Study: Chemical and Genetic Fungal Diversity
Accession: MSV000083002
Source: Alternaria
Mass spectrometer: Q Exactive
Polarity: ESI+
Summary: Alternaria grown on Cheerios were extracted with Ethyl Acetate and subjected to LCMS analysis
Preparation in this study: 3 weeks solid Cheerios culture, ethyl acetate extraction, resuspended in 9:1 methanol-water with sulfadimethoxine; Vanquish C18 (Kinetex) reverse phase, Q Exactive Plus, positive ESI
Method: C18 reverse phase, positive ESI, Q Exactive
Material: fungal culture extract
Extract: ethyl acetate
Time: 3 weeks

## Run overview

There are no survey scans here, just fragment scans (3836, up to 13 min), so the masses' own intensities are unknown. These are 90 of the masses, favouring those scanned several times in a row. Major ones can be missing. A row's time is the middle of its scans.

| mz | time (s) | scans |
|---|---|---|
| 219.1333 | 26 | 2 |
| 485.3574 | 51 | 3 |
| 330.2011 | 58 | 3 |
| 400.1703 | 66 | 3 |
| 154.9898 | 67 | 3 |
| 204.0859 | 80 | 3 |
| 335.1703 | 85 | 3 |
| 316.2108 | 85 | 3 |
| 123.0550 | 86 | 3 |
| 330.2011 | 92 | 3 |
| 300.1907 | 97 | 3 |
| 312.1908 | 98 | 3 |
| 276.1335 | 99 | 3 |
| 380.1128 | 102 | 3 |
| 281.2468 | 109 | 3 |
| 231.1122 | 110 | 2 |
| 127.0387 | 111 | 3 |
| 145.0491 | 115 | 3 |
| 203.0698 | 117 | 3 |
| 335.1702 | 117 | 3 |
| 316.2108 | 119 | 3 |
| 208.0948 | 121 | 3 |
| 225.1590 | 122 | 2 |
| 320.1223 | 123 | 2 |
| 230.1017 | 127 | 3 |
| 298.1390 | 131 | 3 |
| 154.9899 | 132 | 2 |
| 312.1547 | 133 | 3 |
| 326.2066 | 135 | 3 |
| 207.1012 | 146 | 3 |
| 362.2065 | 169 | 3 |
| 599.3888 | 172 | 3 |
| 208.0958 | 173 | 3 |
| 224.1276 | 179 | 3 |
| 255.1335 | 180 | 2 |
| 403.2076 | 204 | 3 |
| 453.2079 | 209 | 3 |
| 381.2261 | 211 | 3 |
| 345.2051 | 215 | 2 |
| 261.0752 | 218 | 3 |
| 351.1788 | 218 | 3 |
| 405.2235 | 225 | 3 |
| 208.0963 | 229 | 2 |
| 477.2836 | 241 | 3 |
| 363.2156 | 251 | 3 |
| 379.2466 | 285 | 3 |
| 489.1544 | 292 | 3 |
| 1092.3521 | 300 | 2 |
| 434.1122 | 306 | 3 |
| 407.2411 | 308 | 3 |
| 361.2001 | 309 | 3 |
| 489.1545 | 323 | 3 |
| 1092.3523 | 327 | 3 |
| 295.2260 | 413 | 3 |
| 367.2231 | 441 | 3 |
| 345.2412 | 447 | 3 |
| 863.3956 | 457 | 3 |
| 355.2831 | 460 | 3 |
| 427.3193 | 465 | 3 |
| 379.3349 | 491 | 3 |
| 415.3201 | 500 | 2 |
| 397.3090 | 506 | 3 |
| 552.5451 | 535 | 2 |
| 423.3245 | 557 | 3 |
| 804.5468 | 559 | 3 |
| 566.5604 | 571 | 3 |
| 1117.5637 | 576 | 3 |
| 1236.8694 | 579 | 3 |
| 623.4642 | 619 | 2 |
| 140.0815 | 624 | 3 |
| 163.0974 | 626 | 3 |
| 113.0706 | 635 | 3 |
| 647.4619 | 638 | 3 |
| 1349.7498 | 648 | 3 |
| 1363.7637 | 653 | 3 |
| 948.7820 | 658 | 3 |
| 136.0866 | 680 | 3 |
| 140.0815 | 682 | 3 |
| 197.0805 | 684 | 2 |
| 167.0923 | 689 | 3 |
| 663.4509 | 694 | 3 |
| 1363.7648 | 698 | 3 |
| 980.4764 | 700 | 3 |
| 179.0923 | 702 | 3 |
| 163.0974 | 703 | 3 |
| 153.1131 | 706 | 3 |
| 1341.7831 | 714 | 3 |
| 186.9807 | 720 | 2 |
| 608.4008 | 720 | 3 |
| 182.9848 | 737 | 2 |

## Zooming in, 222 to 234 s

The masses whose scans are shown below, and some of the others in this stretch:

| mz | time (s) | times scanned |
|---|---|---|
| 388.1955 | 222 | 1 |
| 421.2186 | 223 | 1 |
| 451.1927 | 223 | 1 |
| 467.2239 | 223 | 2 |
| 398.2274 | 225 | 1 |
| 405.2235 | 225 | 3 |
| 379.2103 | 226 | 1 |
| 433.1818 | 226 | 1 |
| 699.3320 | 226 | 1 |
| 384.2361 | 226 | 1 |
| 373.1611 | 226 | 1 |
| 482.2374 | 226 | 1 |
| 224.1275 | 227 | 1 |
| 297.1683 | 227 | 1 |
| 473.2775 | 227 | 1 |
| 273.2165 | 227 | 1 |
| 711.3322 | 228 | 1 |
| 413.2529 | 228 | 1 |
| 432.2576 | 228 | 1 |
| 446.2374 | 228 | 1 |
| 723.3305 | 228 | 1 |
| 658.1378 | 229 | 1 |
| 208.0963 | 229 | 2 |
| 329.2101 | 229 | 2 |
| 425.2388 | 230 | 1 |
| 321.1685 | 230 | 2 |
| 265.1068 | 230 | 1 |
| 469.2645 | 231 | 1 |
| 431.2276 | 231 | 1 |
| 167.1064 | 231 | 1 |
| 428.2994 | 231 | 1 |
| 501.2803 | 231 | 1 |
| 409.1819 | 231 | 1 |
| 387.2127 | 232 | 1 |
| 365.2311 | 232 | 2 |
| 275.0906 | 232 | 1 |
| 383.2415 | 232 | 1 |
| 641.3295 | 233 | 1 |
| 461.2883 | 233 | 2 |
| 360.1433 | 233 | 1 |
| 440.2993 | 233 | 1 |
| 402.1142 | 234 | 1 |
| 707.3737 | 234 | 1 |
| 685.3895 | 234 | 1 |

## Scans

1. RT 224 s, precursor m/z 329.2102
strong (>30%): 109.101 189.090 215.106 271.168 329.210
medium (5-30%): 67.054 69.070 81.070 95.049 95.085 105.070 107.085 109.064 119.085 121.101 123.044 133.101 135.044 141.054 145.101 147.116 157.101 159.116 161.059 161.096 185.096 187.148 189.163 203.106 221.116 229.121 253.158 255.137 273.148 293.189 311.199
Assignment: Ion formula C21H29O3+; adduct and structure open. Estimated probability 1.00. Likely class: Prenol lipids.
Annotated peaks: m/z 329.210 C21H29O3+ (precursor); m/z 311.199 C21H27O2+ (loss of H2O); m/z 293.189 C21H25O+ (loss of 2 H2O); m/z 273.148 C17H21O3+ (loss of C4H8); m/z 271.168 C18H23O2+ (loss of C3H6O); m/z 255.137 C17H19O2+ (loss of C4H10O); m/z 253.158 C18H21O+ (loss of C3H8O2); m/z 229.121 C15H17O2+ (loss of C6H12O); m/z 221.116 C13H17O3+ (loss of C8H12); m/z 215.106 C14H15O2+ (loss of C7H14O); m/z 203.106 C13H15O2+ (loss of C8H14O); m/z 189.163 C14H21+ (loss of C7H8O3); m/z 189.090 C12H13O2+ (loss of C9H16O); m/z 187.148 C14H19+ (loss of C7H10O3); m/z 185.096 C13H13O+ (loss of C8H16O2); m/z 161.096 C11H13O+ (loss of C10H16O2); m/z 161.059 C10H9O2+ (loss of C11H20O); m/z 159.116 C12H15+ (loss of C9H14O3); m/z 157.101 C12H13+ (loss of C9H16O3); m/z 147.116 C11H15+ (loss of C10H14O3); m/z 145.101 C11H13+ (loss of C10H16O3); m/z 141.054 C7H9O3+ (loss of C14H20); m/z 135.044 C8H7O2+ (loss of C13H22O); m/z 133.101 C10H13+ (loss of C11H16O3); m/z 123.044 C7H7O2+; m/z 121.101 C9H13+; m/z 119.085 C9H11+; m/z 109.101 C8H13+; m/z 109.064 C7H9O+; m/z 107.085 C8H11+; m/z 105.070 C8H9+; m/z 95.085 C7H11+; m/z 95.049 C6H7O+; m/z 81.070 C6H9+; m/z 69.070 C5H9+; m/z 67.054 C5H7+

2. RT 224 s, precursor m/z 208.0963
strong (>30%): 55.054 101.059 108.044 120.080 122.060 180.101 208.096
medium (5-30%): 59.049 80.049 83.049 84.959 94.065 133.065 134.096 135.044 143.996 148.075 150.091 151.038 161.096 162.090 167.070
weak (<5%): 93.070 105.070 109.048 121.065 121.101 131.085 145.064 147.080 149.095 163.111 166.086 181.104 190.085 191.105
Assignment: Ion formula C11H14NO3+; adduct and structure open. Estimated probability 0.99.
Annotated peaks: m/z 208.096 C11H14NO3+ (precursor); m/z 180.101 C10H14NO2+ (loss of CO); m/z 167.070 C9H11O3+ (loss of C2H3N); m/z 162.090 C10H12NO+ (loss of CH2O2); m/z 151.038 C8H7O3+ (loss of C3H7N); m/z 150.091 C9H12NO+ (loss of C2H2O2); m/z 149.095 C10H13O+ (loss of CHNO2); m/z 148.075 C9H10NO+ (loss of C2H4O2); m/z 147.080 C10H11O+ (loss of CH3NO2); m/z 135.044 C8H7O2+ (loss of C3H7NO); m/z 134.096 C9H12N+ (loss of C2H2O3); m/z 133.065 C9H9O+ (loss of C2H5NO2); m/z 122.060 C7H8NO+ (loss of C4H6O2); m/z 120.080 C8H10N+ (loss of C3H4O3); m/z 108.044 C6H6NO+ (loss of C5H8O2); m/z 101.059 C5H9O2+ (loss of C6H5NO); m/z 94.065 C6H8N+ (loss of C5H6O3); m/z 83.049 C5H7O+ (loss of C6H7NO2); m/z 80.049 C5H6N+ (loss of C6H8O3); m/z 59.049 C3H7O+ (loss of C8H7NO2); m/z 55.054 C4H7+ (loss of C7H7NO3)

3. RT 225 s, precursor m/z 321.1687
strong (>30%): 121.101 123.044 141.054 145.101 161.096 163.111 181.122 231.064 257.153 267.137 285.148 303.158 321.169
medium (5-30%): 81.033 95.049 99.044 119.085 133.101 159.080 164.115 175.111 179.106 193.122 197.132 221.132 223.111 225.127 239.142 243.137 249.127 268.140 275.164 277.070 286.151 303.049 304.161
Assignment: Ion formula C18H25O5+; adduct and structure open. Estimated probability 1.00.
Annotated peaks: m/z 321.169 C18H25O5+ (precursor); m/z 303.158 C18H23O4+ (loss of H2O); m/z 285.148 C18H21O3+ (loss of 2 H2O); m/z 275.164 C17H23O3+ (loss of CH2O2); m/z 267.137 C18H19O2+ (loss of 3 H2O); m/z 257.153 C17H21O2+ (loss of CH2O2 + H2O); m/z 249.127 C18H17O+; m/z 243.137 C16H19O2+ (loss of C2H6O3); m/z 239.142 C17H19O+; m/z 225.127 C16H17O+; m/z 223.111 C16H15O+; m/z 221.132 C17H17+; m/z 197.132 C15H17+ (loss of C3H8O5); m/z 193.122 C12H17O2+ (loss of C6H8O3); m/z 181.122 C11H17O2+ (loss of C7H8O3); m/z 179.106 C11H15O2+ (loss of C7H10O3); m/z 175.111 C12H15O+ (loss of C6H10O4); m/z 163.111 C11H15O+ (loss of C7H10O4); m/z 161.096 C11H13O+ (loss of C7H12O4); m/z 159.080 C11H11O+ (loss of C7H14O4); m/z 145.101 C11H13+ (loss of C7H12O5); m/z 141.054 C7H9O3+ (loss of C11H16O2); m/z 133.101 C10H13+ (loss of C8H12O5); m/z 123.044 C7H7O2+ (loss of C11H18O3); m/z 121.101 C9H13+; m/z 119.085 C9H11+; m/z 99.044 C5H7O2+; m/z 95.049 C6H7O+; m/z 81.033 C5H5O+

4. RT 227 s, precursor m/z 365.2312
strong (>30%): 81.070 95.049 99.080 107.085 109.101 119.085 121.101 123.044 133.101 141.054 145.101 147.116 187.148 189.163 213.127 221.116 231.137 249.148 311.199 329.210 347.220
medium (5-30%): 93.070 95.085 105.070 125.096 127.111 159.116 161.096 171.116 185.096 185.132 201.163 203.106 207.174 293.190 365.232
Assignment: Ion formula C21H33O5+; adduct and structure open. Estimated probability 1.00. Likely class: Prenol lipids.
Annotated peaks: m/z 365.232 C21H33O5+ (precursor); m/z 347.220 C21H31O4+ (loss of H2O); m/z 329.210 C21H29O3+ (loss of 2 H2O); m/z 311.199 C21H27O2+ (loss of 3 H2O); m/z 293.190 C21H25O+; m/z 249.148 C15H21O3+ (loss of C6H12O2); m/z 231.137 C15H19O2+ (loss of C6H14O3); m/z 221.116 C13H17O3+ (loss of C8H16O2); m/z 207.174 C14H23O+ (loss of C7H10O4); m/z 203.106 C13H15O2+ (loss of C8H18O3); m/z 201.163 C15H21+ (loss of C6H12O5); m/z 189.163 C14H21+ (loss of C7H12O5); m/z 187.148 C14H19+ (loss of C7H14O5); m/z 185.132 C14H17+ (loss of C7H16O5); m/z 185.096 C13H13O+; m/z 171.116 C13H15+ (loss of C8H18O5); m/z 161.096 C11H13O+; m/z 159.116 C12H15+; m/z 147.116 C11H15+; m/z 145.101 C11H13+; m/z 141.054 C7H9O3+; m/z 133.101 C10H13+; m/z 127.111 C8H15O+; m/z 125.096 C8H13O+; m/z 123.044 C7H7O2+; m/z 121.101 C9H13+; m/z 119.085 C9H11+; m/z 109.101 C8H13+; m/z 107.085 C8H11+; m/z 105.070 C8H9+; m/z 99.080 C6H11O+; m/z 95.085 C7H11+; m/z 95.049 C6H7O+; m/z 93.070 C7H9+; m/z 81.070 C6H9+

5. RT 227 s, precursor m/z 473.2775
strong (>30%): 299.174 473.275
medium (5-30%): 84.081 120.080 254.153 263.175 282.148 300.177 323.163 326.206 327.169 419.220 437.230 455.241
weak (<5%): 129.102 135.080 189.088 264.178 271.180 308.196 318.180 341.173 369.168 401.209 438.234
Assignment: Small ions: 120.080 C8H10N+, 84.081 C5H10N+. Formula: undetermined. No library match.

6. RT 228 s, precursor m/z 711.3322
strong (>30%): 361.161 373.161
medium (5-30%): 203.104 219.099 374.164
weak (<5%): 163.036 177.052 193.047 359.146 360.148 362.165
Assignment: Formula candidates: C37H52NaO12+, score 0.52. If right, neutral C37H52O12, [M+Na]+. If C37H52NaO12+: fragments: 373.161 C19H26NaO6+, 361.161 C18H26NaO6+, 359.146 C18H24NaO6+, 219.099 C11H16NaO3+, 203.104 C11H16NaO2+. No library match.

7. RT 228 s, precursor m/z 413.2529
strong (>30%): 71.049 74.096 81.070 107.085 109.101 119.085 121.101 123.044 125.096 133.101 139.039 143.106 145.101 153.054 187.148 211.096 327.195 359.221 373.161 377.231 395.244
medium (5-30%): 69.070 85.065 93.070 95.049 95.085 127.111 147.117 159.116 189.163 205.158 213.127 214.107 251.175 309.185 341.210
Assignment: Losses from the precursor: H2O to 395.244, 2 H2O to 377.231, 3 H2O to 359.221. Small ions: 159.116 C12H15+, 153.054 C8H9O3+, 147.117 C11H15+, 145.101 C11H13+, 143.106 C8H15O2+, 139.039 C7H7O3+, 133.101 C10H13+, 127.111 C8H15O+, 125.096 C8H13O+, 123.044 C7H7O2+, 121.101 C9H13+, 119.085 C9H11+, 109.101 C8H13+, 107.085 C8H11+, 95.085 C7H11+, 95.049 C6H7O+, 93.070 C7H9+, 85.065 C5H9O+, 81.070 C6H9+, 74.096 C4H12N+, 71.049 C4H7O+, 69.070 C5H9+. Formula candidates: C23H33N4O3+, score 0.17. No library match.

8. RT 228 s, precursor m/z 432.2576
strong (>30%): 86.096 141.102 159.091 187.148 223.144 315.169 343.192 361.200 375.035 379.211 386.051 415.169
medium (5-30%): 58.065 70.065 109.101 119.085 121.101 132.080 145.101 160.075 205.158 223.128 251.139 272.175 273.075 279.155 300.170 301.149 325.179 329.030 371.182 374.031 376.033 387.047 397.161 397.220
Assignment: Tentative composition C21H38NO8+.

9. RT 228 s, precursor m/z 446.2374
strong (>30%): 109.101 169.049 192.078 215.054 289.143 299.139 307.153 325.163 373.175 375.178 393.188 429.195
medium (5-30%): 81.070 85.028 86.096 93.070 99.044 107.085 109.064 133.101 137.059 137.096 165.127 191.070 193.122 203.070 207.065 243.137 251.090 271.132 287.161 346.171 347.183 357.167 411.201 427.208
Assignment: Tentative composition C21H36NO9+. A better scan would help confirm this. Estimated probability 0.79.
Annotated peaks: m/z 411.201 C21H31O8+ (loss of H2O + NH3); m/z 375.178 C21H27O6+; m/z 325.163 C17H25O6+ (loss of C4H11NO3); m/z 243.137 C16H19O2+; m/z 215.054 C9H11O6+; m/z 207.065 C11H11O4+; m/z 203.070 C12H11O3+; m/z 193.122 C12H17O2+; m/z 192.078 C11H12O3+•; m/z 191.070 C11H11O3+; m/z 169.049 C8H9O4+; m/z 165.127 C11H17O+; m/z 137.096 C9H13O+; m/z 137.059 C8H9O2+; m/z 133.101 C10H13+; m/z 109.101 C8H13+; m/z 109.064 C7H9O+; m/z 107.085 C8H11+; m/z 99.044 C5H7O2+; m/z 93.070 C7H9+; m/z 85.028 C4H5O2+; m/z 81.070 C6H9+

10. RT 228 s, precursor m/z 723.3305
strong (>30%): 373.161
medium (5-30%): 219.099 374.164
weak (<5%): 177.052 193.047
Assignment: Tentative composition C38H52NaO12+. Estimated probability 0.77.
Annotated peaks: m/z 373.161 C19H26NaO6+; m/z 219.099 C11H16NaO3+

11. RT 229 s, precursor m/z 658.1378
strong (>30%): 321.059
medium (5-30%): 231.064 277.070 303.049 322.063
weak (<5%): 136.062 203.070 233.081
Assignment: Tentative composition C30H28NO16+. This ion alone may not settle the call. Estimated probability 0.74.
Annotated peaks: m/z 321.059 C15H13O8+; m/z 303.049 C15H11O7+; m/z 277.070 C14H13O6+; m/z 231.064 C13H11O4+

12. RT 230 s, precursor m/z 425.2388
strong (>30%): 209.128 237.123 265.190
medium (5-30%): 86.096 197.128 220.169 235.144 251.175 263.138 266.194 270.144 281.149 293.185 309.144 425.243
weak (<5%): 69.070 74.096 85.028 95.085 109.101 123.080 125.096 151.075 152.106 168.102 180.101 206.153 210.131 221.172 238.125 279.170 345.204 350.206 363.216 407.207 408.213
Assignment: Likely formula C20H32N4O6 ([M+H]+, ion C20H33N4O6+). Estimated probability 0.75.
Annotated peaks: m/z 425.243 C20H33N4O6+ (precursor); m/z 309.144 C15H21N2O5+ (loss of C5H12N2O); m/z 293.185 C16H25N2O3+ (loss of C4H8N2O3); m/z 281.149 C14H21N2O4+ (loss of C6H12N2O2); m/z 270.144 C12H20N3O4+ (loss of C8H13NO2); m/z 265.190 C15H25N2O2+ (loss of C5H8N2O4); m/z 263.138 C14H19N2O3+ (loss of C6H14N2O3); m/z 251.175 C14H23N2O2+ (loss of C6H10N2O4); m/z 237.123 C12H17N2O3+ (loss of C8H16N2O3); m/z 235.144 C13H19N2O2+ (loss of C7H14N2O4); m/z 220.169 C14H22NO+; m/z 209.128 C11H17N2O2+; m/z 197.128 C10H17N2O2+; m/z 180.101 C10H14NO2+; m/z 86.096 C5H12N+; m/z 85.028 C4H5O2+

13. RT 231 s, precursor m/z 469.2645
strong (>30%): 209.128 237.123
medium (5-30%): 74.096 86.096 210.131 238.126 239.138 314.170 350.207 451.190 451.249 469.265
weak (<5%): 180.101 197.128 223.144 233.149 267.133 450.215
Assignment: Tentative composition C22H37N4O7+. Estimated probability 0.81.
Structure candidates for C22H36N4O7 [M+H]+, most likely first: COC(=O)CCC1CC(C(=O)NCCN(CCC(=O)OC)CCC(=O)OC)N2CCCN=C12, p=8%; CC=C1NC(=O)C(CC(C)C)NC(=O)C(CO)NC(=O)C(C)OC(=O)C(CC(C)C)NC1=O (in silico), p=4%; not listed, p=88%
Annotated peaks: m/z 469.265 C22H37N4O7+ (precursor); m/z 350.207 C18H28N3O4+ (loss of C4H9NO3); m/z 314.170 C14H24N3O5+ (loss of C8H13NO2); m/z 267.133 C13H19N2O4+; m/z 239.138 C12H19N2O3+; m/z 237.123 C12H17N2O3+; m/z 209.128 C11H17N2O2+; m/z 86.096 C5H12N+; m/z 74.096 C4H12N+

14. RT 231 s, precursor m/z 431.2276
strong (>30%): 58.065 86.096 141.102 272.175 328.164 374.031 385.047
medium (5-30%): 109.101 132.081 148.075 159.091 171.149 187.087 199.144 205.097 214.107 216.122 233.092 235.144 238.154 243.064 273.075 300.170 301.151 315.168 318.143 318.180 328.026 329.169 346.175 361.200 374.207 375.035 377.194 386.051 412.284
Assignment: Likely formula C22H30N4O5 ([M+H]+, ion C22H31N4O5+). Estimated probability 0.94. Likely class: Carboxylic acids and derivatives.
Structure candidates for C22H30N4O5 [M+H]+, most likely first: CC(C)CC1NC(=O)C(C)N(C)C(=O)CNC(=O)C(=Cc2ccc(O)cc2)N(C)C1=O (in silico), p=13%; not listed, p=87%
Annotated peaks: m/z 374.207 C20H28N3O4+ (loss of C2H3NO); m/z 346.175 C18H24N3O4+ (loss of C4H7NO); m/z 328.164 C18H22N3O3+ (loss of C4H9NO2); m/z 318.180 C17H24N3O3+ (loss of C5H7NO2); m/z 318.143 C16H20N3O4+ (loss of C6H11NO); m/z 300.170 C17H22N3O2+ (loss of C5H9NO3); m/z 273.075 C15H13O5+ (loss of C7H18N4); m/z 272.175 C16H22N3O+ (loss of C6H9NO4); m/z 243.064 C14H11O4+ (loss of C8H20N4O); m/z 238.154 C12H20N3O2+ (loss of C10H11NO3); m/z 235.144 C13H19N2O2+ (loss of C9H12N2O3); m/z 233.092 C12H13N2O3+ (loss of C10H18N2O2); m/z 216.122 C10H18NO4+; m/z 214.107 C10H16NO4+; m/z 205.097 C11H13N2O2+; m/z 199.144 C10H19N2O2+; m/z 187.087 C11H11N2O+; m/z 171.149 C9H19N2O+; m/z 159.091 C10H11N2+; m/z 148.075 C9H10NO+; m/z 141.102 C7H13N2O+; m/z 132.081 C9H10N+; m/z 109.101 C8H13+; m/z 86.096 C5H12N+; m/z 58.065 C3H8N+

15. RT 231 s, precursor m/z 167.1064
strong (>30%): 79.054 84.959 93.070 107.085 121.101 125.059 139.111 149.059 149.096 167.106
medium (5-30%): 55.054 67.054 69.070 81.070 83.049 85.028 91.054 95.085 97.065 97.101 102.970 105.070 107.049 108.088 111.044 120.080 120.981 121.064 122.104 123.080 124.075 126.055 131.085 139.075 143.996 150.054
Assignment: Losses from the precursor: H2O to 149.096, C3H6 to 125.059, CH2O2 to 121.101, C2H4O2 to 107.085. Formula candidates: C10H15O2+, score 0.91. If C10H15O2+: peaks explained: 149.096 C10H13O+, 139.111 C9H15O+, 139.075 C8H11O2+, 131.085 C10H11+, 125.059 C7H9O2+, 123.080 C8H11O+, 121.101 C9H13+, 121.064 C8H9O+, 111.044 C6H7O2+, 107.085 C8H11+, 107.049 C7H7O+, 105.070 C8H9+, 97.101 C7H13+, 97.065 C6H9O+, 95.085 C7H11+, 93.070 C7H9+, 91.054 C7H7+, 85.028 C4H5O2+, 83.049 C5H7O+, 81.070 C6H9+, 79.054 C6H7+, 69.070 C5H9+, 67.054 C5H7+, 55.054 C4H7+. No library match.

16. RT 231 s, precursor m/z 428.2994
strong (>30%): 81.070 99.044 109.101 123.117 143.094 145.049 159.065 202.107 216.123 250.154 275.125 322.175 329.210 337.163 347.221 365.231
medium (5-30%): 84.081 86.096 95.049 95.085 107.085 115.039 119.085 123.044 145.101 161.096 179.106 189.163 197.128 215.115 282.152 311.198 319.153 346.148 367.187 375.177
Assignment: Tentative composition C23H42NO6+. Estimated probability 0.80.
Annotated peaks: m/z 365.231 C21H33O5+; m/z 347.221 C21H31O4+; m/z 329.210 C21H29O3+; m/z 216.123 C10H18NO4+; m/z 202.107 C9H16NO4+; m/z 189.163 C14H21+; m/z 179.106 C11H15O2+; m/z 161.096 C11H13O+; m/z 159.065 C7H11O4+; m/z 145.101 C11H13+; m/z 145.049 C6H9O4+; m/z 123.117 C9H15+; m/z 123.044 C7H7O2+; m/z 119.085 C9H11+; m/z 115.039 C5H7O3+; m/z 109.101 C8H13+; m/z 107.085 C8H11+; m/z 99.044 C5H7O2+; m/z 95.085 C7H11+; m/z 95.049 C6H7O+; m/z 81.070 C6H9+

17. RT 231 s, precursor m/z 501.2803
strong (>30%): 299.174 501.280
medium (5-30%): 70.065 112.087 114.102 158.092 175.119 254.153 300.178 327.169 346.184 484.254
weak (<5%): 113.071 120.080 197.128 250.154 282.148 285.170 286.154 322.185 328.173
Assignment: Tentative composition C25H37N6O5+. Estimated probability 0.79.
Annotated peaks: m/z 501.280 C25H37N6O5+ (precursor); m/z 484.254 C25H34N5O5+ (loss of NH3); m/z 327.169 C19H23N2O3+ (loss of C6H14N4O2); m/z 299.174 C18H23N2O2+; m/z 286.154 C16H20N3O2+; m/z 282.148 C18H20NO2+; m/z 254.153 C17H20NO+; m/z 250.154 C13H20N3O2+; m/z 175.119 C6H15N4O2+; m/z 158.092 C6H12N3O2+; m/z 120.080 C8H10N+; m/z 114.102 C5H12N3+; m/z 112.087 C5H10N3+; m/z 70.065 C4H8N+

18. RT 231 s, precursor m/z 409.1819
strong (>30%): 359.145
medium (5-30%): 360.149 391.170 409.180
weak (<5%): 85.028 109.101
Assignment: Tentative composition C19H30NaO8+. A better scan would help confirm this. Estimated probability 0.70.

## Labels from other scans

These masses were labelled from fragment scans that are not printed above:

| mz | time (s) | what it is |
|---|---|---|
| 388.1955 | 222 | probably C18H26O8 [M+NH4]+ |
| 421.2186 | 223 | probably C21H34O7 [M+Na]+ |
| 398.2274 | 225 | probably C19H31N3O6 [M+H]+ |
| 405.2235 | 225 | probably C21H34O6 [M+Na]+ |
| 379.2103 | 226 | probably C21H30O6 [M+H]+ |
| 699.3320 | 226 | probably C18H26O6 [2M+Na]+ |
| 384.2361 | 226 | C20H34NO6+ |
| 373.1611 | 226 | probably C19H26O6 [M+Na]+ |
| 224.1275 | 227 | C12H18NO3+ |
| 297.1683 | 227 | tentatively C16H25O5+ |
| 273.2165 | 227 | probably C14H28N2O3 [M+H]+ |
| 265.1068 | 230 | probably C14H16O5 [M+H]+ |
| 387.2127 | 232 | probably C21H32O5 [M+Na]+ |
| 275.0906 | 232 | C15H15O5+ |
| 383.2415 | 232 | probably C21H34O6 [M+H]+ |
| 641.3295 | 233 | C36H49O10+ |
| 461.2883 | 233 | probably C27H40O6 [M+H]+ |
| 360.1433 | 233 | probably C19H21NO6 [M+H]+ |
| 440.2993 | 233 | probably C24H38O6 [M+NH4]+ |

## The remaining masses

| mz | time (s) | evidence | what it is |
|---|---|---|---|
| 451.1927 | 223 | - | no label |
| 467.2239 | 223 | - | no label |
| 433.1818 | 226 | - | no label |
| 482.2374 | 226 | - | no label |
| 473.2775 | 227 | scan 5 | no label |
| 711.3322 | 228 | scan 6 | no label |
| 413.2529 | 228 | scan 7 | no label |
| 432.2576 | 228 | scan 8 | tentatively C21H38NO8+ |
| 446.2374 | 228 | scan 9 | tentatively C21H36NO9+ |
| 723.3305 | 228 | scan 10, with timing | probably [2M+Na]+ of the molecule that gives 373.1611 (C19H26O6) |
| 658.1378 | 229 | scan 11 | tentatively C30H28NO16+ |
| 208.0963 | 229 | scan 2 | C11H14NO3+ |
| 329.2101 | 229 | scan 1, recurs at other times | C21H29O3+ (perhaps background, or a peak's tail) |
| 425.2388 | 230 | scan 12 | probably C20H32N4O6 [M+H]+ |
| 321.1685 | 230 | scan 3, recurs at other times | C18H25O5+ (perhaps background, or a peak's tail) |
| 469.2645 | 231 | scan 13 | tentatively C22H37N4O7+ |
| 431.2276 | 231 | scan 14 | probably C22H30N4O5 [M+H]+ |
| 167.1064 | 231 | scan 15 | no label |
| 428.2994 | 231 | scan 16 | tentatively C23H42NO6+ |
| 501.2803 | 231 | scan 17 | tentatively C25H37N6O5+ |
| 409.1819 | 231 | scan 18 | tentatively C19H30NaO8+ |
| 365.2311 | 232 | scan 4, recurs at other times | C21H33O5+ (perhaps background, or a peak's tail) |
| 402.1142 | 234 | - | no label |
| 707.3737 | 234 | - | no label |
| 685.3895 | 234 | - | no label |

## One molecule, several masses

- At 226 s, 2 masses probably come from one molecule, C19H26O6: 373.1611 [M+Na]+ and 723.3305 [2M+Na]+.